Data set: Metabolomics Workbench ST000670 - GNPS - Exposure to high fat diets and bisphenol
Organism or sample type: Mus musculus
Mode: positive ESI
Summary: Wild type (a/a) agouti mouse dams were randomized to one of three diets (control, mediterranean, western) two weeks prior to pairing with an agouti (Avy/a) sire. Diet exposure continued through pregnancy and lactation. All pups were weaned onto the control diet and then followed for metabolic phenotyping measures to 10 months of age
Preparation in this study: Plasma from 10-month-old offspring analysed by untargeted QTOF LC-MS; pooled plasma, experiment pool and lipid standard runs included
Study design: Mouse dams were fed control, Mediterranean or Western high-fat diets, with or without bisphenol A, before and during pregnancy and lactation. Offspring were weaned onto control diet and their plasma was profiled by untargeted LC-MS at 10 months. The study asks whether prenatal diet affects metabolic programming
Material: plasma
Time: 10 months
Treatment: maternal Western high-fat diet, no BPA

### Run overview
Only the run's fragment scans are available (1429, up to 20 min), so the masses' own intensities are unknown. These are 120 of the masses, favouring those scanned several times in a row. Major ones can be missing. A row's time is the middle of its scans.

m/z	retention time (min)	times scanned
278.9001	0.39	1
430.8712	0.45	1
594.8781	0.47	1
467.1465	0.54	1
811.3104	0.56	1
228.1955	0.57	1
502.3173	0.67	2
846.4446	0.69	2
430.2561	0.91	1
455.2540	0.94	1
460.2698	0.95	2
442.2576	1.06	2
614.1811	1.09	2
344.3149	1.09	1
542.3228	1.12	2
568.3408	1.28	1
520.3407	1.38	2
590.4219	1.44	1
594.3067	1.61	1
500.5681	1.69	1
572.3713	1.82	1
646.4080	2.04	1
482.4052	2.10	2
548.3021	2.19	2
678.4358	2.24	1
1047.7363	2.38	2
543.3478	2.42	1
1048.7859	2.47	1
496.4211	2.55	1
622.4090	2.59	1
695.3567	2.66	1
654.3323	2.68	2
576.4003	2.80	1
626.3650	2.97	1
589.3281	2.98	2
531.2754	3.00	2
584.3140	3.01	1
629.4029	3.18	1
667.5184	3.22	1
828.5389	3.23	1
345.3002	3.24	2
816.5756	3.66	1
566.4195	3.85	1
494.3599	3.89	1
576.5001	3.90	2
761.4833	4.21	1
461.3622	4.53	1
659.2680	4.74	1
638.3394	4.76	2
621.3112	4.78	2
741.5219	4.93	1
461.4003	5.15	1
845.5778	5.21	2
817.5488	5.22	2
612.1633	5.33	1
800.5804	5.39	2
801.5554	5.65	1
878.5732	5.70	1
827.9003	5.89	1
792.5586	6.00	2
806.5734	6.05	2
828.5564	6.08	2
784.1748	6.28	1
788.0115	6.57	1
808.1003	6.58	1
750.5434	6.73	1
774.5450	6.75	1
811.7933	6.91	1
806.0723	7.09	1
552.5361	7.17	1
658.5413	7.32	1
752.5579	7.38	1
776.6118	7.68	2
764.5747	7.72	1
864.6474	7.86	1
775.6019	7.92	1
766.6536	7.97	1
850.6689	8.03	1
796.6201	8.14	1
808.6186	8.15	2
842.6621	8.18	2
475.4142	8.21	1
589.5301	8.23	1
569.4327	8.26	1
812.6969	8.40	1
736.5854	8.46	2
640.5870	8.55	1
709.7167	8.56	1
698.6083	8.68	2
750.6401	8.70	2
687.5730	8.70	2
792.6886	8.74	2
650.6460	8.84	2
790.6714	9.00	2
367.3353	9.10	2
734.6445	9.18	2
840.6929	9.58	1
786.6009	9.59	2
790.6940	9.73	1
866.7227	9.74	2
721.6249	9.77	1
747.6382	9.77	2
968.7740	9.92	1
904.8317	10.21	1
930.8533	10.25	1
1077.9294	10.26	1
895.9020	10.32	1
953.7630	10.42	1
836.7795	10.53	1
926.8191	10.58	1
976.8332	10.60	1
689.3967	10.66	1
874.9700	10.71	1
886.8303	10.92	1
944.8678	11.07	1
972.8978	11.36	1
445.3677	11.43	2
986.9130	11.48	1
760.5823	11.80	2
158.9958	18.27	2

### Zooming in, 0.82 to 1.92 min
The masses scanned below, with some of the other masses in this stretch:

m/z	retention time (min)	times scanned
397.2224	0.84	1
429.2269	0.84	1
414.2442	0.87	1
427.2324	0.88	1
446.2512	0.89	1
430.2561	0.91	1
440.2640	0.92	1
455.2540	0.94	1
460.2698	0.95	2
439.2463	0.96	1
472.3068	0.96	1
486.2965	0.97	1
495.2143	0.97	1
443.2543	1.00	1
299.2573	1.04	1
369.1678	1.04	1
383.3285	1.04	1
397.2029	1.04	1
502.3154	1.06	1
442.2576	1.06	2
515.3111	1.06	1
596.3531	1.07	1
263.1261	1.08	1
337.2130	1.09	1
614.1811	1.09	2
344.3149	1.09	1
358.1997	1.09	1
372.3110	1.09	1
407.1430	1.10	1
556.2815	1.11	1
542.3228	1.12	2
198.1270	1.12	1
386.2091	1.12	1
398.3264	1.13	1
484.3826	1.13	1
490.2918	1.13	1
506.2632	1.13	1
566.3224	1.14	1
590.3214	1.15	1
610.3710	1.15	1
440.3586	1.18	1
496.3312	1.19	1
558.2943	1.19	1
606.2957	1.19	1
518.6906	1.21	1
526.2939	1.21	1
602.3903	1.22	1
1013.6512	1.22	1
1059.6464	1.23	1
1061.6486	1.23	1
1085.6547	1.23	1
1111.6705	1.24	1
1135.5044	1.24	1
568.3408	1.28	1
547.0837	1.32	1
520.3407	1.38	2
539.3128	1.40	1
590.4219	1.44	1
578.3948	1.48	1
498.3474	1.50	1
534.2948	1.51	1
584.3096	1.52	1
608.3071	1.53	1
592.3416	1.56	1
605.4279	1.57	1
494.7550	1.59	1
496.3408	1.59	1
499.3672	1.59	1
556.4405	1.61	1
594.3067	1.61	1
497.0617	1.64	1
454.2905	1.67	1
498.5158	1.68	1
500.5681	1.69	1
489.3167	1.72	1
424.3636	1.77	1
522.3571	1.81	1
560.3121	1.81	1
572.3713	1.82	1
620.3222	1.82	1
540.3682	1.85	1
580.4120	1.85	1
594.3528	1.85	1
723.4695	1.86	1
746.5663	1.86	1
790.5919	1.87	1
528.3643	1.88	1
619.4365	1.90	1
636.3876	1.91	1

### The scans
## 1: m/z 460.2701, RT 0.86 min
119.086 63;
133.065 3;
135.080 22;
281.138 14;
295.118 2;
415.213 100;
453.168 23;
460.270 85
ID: Best ion formula, uncertain: C26H38NO6+.
Fragment ions:
- m/z 119.086 C9H11+
- m/z 135.080 C9H11O+
- m/z 281.138 C15H21O5+ (loss of C11H17NO)
- m/z 415.213 C24H31O6+ (loss of C2H7N)
- m/z 460.270 precursor

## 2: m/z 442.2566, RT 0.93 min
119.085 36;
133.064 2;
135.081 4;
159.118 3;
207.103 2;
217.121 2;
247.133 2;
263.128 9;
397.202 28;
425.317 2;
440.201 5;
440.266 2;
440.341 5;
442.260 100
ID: Best ion formula, uncertain: C26H36NO5+.
Fragment ions:
- m/z 119.085 C9H11+
- m/z 135.081 C9H11O+
- m/z 207.103 C12H15O3+
- m/z 217.121 C14H17O2+
- m/z 247.133 C15H19O3+ (loss of C11H17NO2)
- m/z 263.128 C15H19O4+ (loss of C11H17NO)
- m/z 397.202 C24H29O5+ (loss of C2H7N)
- m/z 442.260 precursor

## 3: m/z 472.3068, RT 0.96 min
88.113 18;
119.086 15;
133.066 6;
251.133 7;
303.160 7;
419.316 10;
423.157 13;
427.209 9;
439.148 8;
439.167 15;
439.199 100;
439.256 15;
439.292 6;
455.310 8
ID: Fragments with one fitting formula: 119.086 C9H11+, 88.113 C5H14N+.

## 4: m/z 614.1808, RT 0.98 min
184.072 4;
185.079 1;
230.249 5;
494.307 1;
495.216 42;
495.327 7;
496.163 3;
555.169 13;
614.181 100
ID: Ranked ion formulas (unconfirmed): C29H32N3O10S+, score 0.16.

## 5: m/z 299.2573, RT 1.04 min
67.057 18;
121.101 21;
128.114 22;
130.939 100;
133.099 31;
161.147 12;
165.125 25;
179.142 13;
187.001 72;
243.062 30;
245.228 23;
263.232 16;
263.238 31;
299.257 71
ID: Ion formula C18H35O3+; adduct and structure open. A better scan would help confirm this. Much of the strong signal is not assigned to this ion.

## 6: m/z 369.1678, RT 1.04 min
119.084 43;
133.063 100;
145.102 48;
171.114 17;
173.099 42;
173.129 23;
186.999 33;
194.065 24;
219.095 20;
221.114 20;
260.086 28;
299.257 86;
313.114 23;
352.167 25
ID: Best ion formula, uncertain: C20H26NaO5+.

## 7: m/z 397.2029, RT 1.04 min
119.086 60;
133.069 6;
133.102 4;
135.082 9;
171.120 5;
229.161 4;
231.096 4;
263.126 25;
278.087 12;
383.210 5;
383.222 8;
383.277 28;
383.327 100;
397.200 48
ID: Best ion formula, uncertain: C24H29O5+. A better scan would help confirm this.

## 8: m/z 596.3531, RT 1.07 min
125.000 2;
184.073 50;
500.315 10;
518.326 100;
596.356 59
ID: Ranked ion formulas (unconfirmed): C33H51NNaO7+, score 0.11.

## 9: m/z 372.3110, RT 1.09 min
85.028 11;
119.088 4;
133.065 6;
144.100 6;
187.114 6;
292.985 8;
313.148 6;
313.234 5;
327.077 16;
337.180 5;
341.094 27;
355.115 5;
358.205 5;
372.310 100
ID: Best ion formula, uncertain: C21H42NO4+. A better scan would help confirm this.

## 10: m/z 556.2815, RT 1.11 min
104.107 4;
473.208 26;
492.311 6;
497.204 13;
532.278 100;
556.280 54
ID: Ranked ion formulas (unconfirmed): C24H48NO9P2+, score 0.12.

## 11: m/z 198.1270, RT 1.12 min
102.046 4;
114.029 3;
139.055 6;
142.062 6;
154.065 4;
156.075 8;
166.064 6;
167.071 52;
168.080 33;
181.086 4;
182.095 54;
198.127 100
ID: Best ion formula, uncertain: C14H16N+. This spectrum alone may not be enough to confirm it.

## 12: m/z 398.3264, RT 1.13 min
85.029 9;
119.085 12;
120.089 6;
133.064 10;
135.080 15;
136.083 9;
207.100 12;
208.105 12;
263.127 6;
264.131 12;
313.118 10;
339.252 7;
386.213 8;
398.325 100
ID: Best ion formula, uncertain: C23H44NO4+.

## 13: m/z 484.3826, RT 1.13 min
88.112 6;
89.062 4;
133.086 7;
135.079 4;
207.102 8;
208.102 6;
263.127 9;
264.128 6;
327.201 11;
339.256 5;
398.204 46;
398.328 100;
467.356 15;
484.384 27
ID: Best ion formula, uncertain: C24H54NO8+. A better scan would help confirm this.
Fragment ions:
- m/z 133.086 C6H13O3+
- m/z 207.102 C12H15O3+
- m/z 327.201 C14H31O8+ (loss of C10H23N)
- m/z 398.328 C23H44NO4+
- m/z 467.356 C24H51O8+ (loss of NH3)
- m/z 484.384 precursor

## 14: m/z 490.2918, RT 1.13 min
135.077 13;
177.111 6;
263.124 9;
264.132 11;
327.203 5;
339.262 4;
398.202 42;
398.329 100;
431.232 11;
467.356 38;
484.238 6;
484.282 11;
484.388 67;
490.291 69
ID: Best ion formula, uncertain: C22H46NNaO7P+. A better scan would help confirm this. Much of the strong signal is not assigned to this ion.

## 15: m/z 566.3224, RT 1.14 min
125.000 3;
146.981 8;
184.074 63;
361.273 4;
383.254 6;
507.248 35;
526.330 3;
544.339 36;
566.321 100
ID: Ion formula C28H50NNaO7P+; adduct and structure open. Class: Glycerophospholipids.
Fragment ions:
- m/z 146.981 C2H5NaO4P+
- m/z 507.248 C25H41NaO7P+ (loss of C3H9N)
- m/z 566.321 precursor

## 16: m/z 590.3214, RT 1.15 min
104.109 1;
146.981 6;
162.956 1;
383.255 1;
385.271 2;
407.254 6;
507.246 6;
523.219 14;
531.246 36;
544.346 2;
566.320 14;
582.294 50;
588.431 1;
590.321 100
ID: Ion formula C30H50NNaO7P+; adduct and structure open.

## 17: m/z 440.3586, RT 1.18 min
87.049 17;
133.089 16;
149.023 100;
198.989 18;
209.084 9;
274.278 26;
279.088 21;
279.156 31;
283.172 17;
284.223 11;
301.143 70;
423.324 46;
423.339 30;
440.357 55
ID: Best ion formula, uncertain: C22H50NO7+. This spectrum alone may not be enough to confirm it.

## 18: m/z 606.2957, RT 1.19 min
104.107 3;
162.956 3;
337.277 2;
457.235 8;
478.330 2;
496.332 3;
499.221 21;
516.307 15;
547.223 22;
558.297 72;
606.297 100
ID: Neutral losses: C3H9N to 547.223. Ranked ion formulas (unconfirmed): C30H50KNO7P+, score 0.51. If right, neutral C30H50NO7P, [M+K]+. Under C30H50KNO7P+: peaks explained: 547.223 C27H41KO7P+, 499.221 C23H41KO7P+, 162.956 C2H5KO4P+, 104.107 C5H14NO+.

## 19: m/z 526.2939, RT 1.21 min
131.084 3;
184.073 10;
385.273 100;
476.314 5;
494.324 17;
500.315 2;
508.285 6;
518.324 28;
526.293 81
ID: Ion formula C27H45NO7P+; adduct and structure open. Class: Glycerophospholipids.
Fragment ions:
- m/z 184.073 C5H15NO4P+
- m/z 385.273 C25H37O3+ (loss of C2H8NO4P)
- m/z 508.285 C27H43NO6P+ (loss of H2O)
- m/z 526.293 precursor

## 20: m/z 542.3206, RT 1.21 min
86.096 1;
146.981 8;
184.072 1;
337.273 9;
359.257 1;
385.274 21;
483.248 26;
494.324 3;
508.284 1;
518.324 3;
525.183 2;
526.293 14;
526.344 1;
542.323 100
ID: Tentatively the lipid LPC 18:2 (C26H50NO7P, [M+Na]+).
Fragment ions:
- m/z 146.981 C2H5NaO4P+
- m/z 385.274 C25H37O3+
- m/z 483.248 C23H41NaO7P+ (loss of C3H9N)
- m/z 526.293 C25H46NNaO7P+ (loss of CH4)
- m/z 542.323 precursor

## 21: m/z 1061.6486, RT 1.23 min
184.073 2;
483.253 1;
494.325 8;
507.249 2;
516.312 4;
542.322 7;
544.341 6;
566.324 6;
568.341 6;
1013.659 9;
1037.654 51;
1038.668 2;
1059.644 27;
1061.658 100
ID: Best ion formula, uncertain: C52H100N2NaO14P2+. This ion alone may not settle the call.

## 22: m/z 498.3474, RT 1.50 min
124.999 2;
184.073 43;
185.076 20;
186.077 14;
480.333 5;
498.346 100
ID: Best ion formula, uncertain: C24H51NO7P+. What was isolated is the M+2 isotope of that ion.

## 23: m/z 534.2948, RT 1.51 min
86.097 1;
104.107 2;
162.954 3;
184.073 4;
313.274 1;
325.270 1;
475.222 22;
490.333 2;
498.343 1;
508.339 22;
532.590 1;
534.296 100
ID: Likely the lipid LPC 16:0 (C24H50NO7P, [M+K]+). A better scan would help confirm this.
Fragment ions:
- m/z 104.107 C5H14NO+
- m/z 313.274 C19H37O3+
- m/z 475.222 C21H41KO7P+ (loss of C3H9N)
- m/z 534.296 precursor

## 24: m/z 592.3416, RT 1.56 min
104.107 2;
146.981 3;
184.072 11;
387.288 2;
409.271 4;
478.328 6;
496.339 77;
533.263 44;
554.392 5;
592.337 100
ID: C30H52NNaO7P+; most likely C30H52NO7P as [M+Na]+. No structure assigned. Class: Glycerophospholipids.
Fragment ions:
- m/z 146.981 C2H5NaO4P+
- m/z 533.263 C27H43NaO7P+ (loss of C3H9N)
- m/z 592.337 precursor

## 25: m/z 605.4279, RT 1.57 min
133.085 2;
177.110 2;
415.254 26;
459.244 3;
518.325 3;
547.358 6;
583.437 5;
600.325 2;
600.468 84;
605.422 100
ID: Best ion formula, uncertain: C30H62NaO10+. This ion alone may not settle the call.

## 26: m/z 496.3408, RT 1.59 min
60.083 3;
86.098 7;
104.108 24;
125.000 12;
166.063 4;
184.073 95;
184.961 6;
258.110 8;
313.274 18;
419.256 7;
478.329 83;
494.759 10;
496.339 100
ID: Appears at about the same time as scan 23, and the two masses fit one molecule, C24H50NO7P, as [M+K]+ there and [M+H]+ here. Lipid: LPC 16:0 (C24H50NO7P, [M+H]+).
Fragment ions:
- m/z 104.108 C5H14NO+
- m/z 125.000 C2H6O4P+
- m/z 166.063 C5H13NO3P+
- m/z 184.073 C5H15NO4P+
- m/z 258.110 C8H21NO6P+
- m/z 313.274 C19H37O3+ (loss of C5H14NO4P)
- m/z 419.256 C21H40O6P+
- m/z 478.329 C24H49NO6P+ (loss of H2O)
- m/z 496.339 precursor

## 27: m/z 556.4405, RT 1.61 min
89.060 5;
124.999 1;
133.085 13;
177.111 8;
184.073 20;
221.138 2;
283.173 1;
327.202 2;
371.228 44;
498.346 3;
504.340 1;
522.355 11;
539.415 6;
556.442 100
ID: Neutral losses: NH3 to 539.415. Fragments with one fitting formula: 89.060 C4H9O2+.

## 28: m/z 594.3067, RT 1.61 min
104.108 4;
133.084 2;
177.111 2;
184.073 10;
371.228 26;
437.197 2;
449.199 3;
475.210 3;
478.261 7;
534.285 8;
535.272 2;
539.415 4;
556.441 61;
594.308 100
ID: Neutral losses: C2H4O2 to 534.285. Fragments with one fitting formula: 104.108 C5H14NO+.

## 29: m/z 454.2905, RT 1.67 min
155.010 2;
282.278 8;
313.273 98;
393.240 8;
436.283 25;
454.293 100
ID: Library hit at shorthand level: LPE 16:0 | C21H44NO7P | [M+H]+. Branching and the place of the chain on the backbone are not determined. Compound class: lysophosphatidylethanolamine.
Fragment ions:
- m/z 155.010 C3H8O5P+
- m/z 282.278 C18H36NO+ (loss of C3H9O6P)
- m/z 313.273 C19H37O3+ (loss of C2H8NO4P)
- m/z 393.240 C19H38O6P+ (loss of C2H7NO)
- m/z 454.293 precursor

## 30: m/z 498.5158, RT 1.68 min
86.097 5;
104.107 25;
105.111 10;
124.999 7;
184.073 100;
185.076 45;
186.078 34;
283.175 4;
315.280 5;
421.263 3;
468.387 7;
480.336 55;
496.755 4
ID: Fragments with one fitting formula: 104.107 C5H14NO+, 86.097 C5H12N+. Often a marker: 104.107 (choline); isomers are possible.

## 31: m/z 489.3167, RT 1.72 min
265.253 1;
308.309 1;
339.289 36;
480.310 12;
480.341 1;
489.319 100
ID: Best ion formula, uncertain: C24H50KO7+. This ion alone may not settle the call.
Fragment ions:
- m/z 339.289 C21H39O3+
- m/z 489.319 precursor

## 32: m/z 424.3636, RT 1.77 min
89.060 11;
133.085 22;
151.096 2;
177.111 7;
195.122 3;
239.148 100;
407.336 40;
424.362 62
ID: [M+NH4]+ of C22H46O6; probably Laureth-5, CCCCCCCCCCCCOCCOCCOCCOCCOCCO or a near isomer. Class: Organooxygen compounds.
Fragment ions:
- m/z 239.148 C10H23O6+ (loss of C12H27N)
- m/z 407.336 C22H47O6+ (loss of NH3)
- m/z 424.362 precursor

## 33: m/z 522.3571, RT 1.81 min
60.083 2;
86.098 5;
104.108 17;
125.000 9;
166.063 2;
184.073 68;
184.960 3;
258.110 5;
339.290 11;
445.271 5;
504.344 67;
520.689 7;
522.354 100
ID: lysophosphatidylcholine; LPC 18:1; C26H52NO7P; [M+H]+.
Fragment ions:
- m/z 104.108 C5H14NO+
- m/z 125.000 C2H6O4P+
- m/z 184.073 C5H15NO4P+
- m/z 258.110 C8H21NO6P+
- m/z 339.290 C21H39O3+ (loss of C5H14NO4P)
- m/z 445.271 C23H42O6P+
- m/z 504.344 C26H51NO6P+ (loss of H2O)
- m/z 522.354 precursor

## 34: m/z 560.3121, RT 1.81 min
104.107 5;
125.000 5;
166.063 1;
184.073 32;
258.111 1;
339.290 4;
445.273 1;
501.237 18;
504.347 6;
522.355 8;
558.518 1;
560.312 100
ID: Comes out with scan 33, and the two masses fit one molecule, C26H52NO7P, as [M+H]+ there and [M+K]+ here. Likely the lipid LPC 18:1 (C26H52NO7P, [M+K]+).
Fragment ions:
- m/z 104.107 C5H14NO+
- m/z 339.290 C21H39O3+
- m/z 501.237 C23H43KO7P+ (loss of C3H9N)
- m/z 504.347 C26H51NO6P+ (loss of HKO)
- m/z 560.312 precursor

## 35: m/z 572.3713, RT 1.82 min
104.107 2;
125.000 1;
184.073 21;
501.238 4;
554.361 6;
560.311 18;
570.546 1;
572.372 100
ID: lysophosphatidylcholine; LPC 22:4; C30H54NO7P; [M+H]+.
Fragment ions:
- m/z 104.107 C5H14NO+
- m/z 125.000 C2H6O4P+
- m/z 184.073 C5H15NO4P+
- m/z 554.361 C30H53NO6P+ (loss of H2O)
- m/z 572.372 precursor

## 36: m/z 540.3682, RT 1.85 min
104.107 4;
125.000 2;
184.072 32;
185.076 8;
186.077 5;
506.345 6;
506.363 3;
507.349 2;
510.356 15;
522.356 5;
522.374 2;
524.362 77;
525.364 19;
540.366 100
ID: C26H55NO8P+; most likely C26H54NO8P as [M+H]+. No structure assigned.

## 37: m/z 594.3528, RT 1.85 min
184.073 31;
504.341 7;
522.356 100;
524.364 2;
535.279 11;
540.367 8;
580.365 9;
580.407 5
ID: Comes out with scan 35, and together they fit one molecule, C30H54NO7P, as [M+H]+ there and [M+Na]+ here. Likely the lipid LPC 22:4 (C30H54NO7P, [M+Na]+). This ion alone may not settle the call.
Fragment ions:
- m/z 535.279 C27H45NaO7P+ (loss of C3H9N)

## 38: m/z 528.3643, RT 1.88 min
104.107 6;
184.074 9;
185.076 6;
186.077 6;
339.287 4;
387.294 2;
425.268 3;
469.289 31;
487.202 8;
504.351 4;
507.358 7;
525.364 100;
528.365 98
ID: Neutral losses: C3H9N to 469.289. Fragments with one fitting formula: 104.107 C5H14NO+.

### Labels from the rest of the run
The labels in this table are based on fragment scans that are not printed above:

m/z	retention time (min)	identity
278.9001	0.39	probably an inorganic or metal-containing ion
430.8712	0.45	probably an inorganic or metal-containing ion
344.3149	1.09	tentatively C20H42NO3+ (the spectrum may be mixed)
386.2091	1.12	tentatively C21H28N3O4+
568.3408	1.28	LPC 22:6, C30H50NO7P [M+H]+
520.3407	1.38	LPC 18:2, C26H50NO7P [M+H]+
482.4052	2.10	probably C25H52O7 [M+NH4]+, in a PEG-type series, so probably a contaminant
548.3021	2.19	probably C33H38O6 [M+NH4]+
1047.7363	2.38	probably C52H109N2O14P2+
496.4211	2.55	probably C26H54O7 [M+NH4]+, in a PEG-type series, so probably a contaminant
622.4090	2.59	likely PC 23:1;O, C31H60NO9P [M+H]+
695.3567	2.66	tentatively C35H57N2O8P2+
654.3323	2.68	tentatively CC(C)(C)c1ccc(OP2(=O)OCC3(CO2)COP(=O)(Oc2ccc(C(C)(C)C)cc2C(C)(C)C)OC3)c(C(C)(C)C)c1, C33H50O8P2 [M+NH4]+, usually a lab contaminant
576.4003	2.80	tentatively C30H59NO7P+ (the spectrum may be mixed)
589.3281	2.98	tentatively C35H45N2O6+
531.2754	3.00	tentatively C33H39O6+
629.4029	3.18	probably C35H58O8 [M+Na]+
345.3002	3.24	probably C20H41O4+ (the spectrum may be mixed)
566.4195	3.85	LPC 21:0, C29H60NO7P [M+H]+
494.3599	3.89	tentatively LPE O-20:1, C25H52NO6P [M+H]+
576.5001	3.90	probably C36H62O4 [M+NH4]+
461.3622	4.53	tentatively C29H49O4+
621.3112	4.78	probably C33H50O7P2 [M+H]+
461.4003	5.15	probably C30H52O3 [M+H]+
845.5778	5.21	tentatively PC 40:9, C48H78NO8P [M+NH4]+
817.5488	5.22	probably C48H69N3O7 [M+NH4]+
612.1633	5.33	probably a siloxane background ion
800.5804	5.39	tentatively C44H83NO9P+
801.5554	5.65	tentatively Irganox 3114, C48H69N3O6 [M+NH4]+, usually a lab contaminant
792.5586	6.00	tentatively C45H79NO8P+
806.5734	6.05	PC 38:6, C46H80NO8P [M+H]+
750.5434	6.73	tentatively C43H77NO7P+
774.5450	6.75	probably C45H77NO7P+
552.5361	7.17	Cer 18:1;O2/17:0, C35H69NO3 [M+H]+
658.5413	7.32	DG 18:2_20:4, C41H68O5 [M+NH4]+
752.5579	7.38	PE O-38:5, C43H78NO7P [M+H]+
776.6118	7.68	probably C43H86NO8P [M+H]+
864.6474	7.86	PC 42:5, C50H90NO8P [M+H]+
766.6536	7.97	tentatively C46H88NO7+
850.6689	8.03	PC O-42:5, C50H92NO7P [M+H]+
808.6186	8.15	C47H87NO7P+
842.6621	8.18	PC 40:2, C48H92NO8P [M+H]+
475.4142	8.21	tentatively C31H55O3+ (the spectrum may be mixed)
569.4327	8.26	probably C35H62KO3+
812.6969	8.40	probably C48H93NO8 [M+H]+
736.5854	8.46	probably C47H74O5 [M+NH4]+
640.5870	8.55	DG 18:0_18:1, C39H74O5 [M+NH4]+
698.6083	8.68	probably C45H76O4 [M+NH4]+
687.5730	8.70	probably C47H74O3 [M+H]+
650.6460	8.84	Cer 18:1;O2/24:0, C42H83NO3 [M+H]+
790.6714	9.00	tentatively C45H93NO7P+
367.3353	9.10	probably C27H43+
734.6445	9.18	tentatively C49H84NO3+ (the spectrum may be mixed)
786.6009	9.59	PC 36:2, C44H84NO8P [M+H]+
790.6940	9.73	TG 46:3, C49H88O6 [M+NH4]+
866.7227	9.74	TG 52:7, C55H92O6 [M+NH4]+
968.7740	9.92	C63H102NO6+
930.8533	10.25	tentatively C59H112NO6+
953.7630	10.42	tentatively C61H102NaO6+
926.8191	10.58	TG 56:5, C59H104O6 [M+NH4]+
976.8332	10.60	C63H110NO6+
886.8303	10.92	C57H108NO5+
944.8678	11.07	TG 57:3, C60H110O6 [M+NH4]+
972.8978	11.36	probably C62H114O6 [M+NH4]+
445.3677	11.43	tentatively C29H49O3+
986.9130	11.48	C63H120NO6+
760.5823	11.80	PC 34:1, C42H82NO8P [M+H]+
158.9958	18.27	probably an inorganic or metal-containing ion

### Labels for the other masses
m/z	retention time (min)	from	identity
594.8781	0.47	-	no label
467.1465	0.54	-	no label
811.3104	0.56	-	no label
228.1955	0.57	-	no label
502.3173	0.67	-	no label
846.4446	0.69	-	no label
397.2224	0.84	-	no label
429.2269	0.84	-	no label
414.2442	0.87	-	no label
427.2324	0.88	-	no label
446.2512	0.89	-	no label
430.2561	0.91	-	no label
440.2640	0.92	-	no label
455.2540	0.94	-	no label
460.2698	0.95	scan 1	tentatively C26H38NO6+
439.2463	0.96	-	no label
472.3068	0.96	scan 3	no label
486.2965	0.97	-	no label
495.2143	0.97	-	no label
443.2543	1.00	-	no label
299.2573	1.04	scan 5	probably C18H35O3+ (the spectrum may be mixed)
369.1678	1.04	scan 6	tentatively C20H26NaO5+
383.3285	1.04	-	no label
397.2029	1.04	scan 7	tentatively C24H29O5+
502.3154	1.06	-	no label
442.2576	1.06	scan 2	tentatively C26H36NO5+
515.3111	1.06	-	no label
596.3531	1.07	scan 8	no label
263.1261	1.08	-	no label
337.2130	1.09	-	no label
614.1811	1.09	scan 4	no label
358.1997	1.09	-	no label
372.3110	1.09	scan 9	tentatively C21H42NO4+
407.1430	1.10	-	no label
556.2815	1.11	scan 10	no label
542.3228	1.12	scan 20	tentatively LPC 18:2, C26H50NO7P [M+Na]+
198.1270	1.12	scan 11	tentatively C14H16N+
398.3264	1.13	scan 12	tentatively C23H44NO4+
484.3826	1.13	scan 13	tentatively C24H54NO8+
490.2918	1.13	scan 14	tentatively C22H46NNaO7P+ (the spectrum may be mixed)
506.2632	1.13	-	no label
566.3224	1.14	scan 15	C28H50NNaO7P+
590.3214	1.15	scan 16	probably C30H50NNaO7P+
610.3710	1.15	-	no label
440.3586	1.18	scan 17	tentatively C22H50NO7+
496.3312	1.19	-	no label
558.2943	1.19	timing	probably [M+K]+ of the molecule that gives 542.3228 (tentatively LPC 18:2)
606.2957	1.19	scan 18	no label
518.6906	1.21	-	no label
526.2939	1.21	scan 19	C27H45NO7P+
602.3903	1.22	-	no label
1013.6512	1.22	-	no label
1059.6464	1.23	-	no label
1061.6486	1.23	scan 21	tentatively C52H100N2NaO14P2+
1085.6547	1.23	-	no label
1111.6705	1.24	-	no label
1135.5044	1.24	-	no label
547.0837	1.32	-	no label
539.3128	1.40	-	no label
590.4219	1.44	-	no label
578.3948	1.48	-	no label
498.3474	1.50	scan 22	perhaps an isotope peak of C24H51NO7P+
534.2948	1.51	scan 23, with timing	probably [M+K]+ of the molecule that gives 496.3408 (LPC 16:0)
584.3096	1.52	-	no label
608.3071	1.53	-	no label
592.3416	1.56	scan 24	probably C30H52NO7P [M+Na]+
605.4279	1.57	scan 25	tentatively C30H62NaO10+
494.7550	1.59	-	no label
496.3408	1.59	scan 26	LPC 16:0, C24H50NO7P [M+H]+
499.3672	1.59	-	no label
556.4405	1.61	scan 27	no label
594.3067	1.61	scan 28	no label
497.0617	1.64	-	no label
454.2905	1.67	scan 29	putatively LPE 16:0, C21H44NO7P [M+H]+
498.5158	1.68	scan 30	no label
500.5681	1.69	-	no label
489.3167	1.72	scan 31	tentatively C24H50KO7+
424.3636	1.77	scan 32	likely Laureth-5 or an isomer, C22H46O6 [M+NH4]+, usually a lab contaminant
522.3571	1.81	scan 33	LPC 18:1, C26H52NO7P [M+H]+
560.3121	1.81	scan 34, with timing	probably [M+K]+ of the molecule that gives 522.3571 (LPC 18:1)
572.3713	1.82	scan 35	LPC 22:4, C30H54NO7P [M+H]+
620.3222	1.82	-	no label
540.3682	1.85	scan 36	probably C26H54NO8P [M+H]+
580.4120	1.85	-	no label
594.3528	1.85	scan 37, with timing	probably [M+Na]+ of the molecule that gives 572.3713 (LPC 22:4)
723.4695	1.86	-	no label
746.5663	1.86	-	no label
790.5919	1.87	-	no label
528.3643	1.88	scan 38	no label
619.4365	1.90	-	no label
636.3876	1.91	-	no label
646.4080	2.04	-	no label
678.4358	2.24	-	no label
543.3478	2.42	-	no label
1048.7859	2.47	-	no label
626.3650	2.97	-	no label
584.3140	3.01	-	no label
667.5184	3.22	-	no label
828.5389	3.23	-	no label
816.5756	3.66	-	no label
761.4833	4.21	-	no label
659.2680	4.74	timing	probably [M+K]+ of the molecule that gives 621.3112 (C33H50O7P2)
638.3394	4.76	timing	probably [M+NH4]+ of the molecule that gives 621.3112 (C33H50O7P2)
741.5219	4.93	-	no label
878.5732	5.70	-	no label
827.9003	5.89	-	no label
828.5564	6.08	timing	probably [M+Na]+ of the molecule that gives 806.5734 (PC 38:6)
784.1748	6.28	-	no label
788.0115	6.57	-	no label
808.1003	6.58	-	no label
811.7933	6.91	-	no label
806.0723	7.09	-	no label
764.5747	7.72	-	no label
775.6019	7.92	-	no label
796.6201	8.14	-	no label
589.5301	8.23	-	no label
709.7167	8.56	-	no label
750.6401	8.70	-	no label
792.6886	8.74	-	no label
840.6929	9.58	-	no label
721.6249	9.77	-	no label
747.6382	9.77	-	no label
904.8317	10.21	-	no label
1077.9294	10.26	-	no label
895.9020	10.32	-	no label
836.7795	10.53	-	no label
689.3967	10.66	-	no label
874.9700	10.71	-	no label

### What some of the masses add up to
- At 1.12 min, 2 masses probably come from one molecule, tentatively LPC 18:2 (C26H50NO7P): 542.3228 [M+Na]+ and 558.2943 [M+K]+.
- At 1.59 min, 2 masses probably come from one molecule, LPC 16:0 (C24H50NO7P): 496.3408 [M+H]+ and 534.2948 [M+K]+.
- At 1.81 min, 2 masses probably come from one molecule, LPC 18:1 (C26H52NO7P): 522.3571 [M+H]+ and 560.3121 [M+K]+.
- At 1.82 min, 2 masses probably come from one molecule, LPC 22:4 (C30H54NO7P): 572.3713 [M+H]+ and 594.3528 [M+Na]+.
- At 4.78 min, 3 masses probably come from one molecule, C33H50O7P2: 621.3112 [M+H]+, 638.3394 [M+NH4]+ and 659.2680 [M+K]+.
- At 6.05 min, 2 masses probably come from one molecule, PC 38:6 (C46H80NO8P): 806.5734 [M+H]+ and 828.5564 [M+Na]+.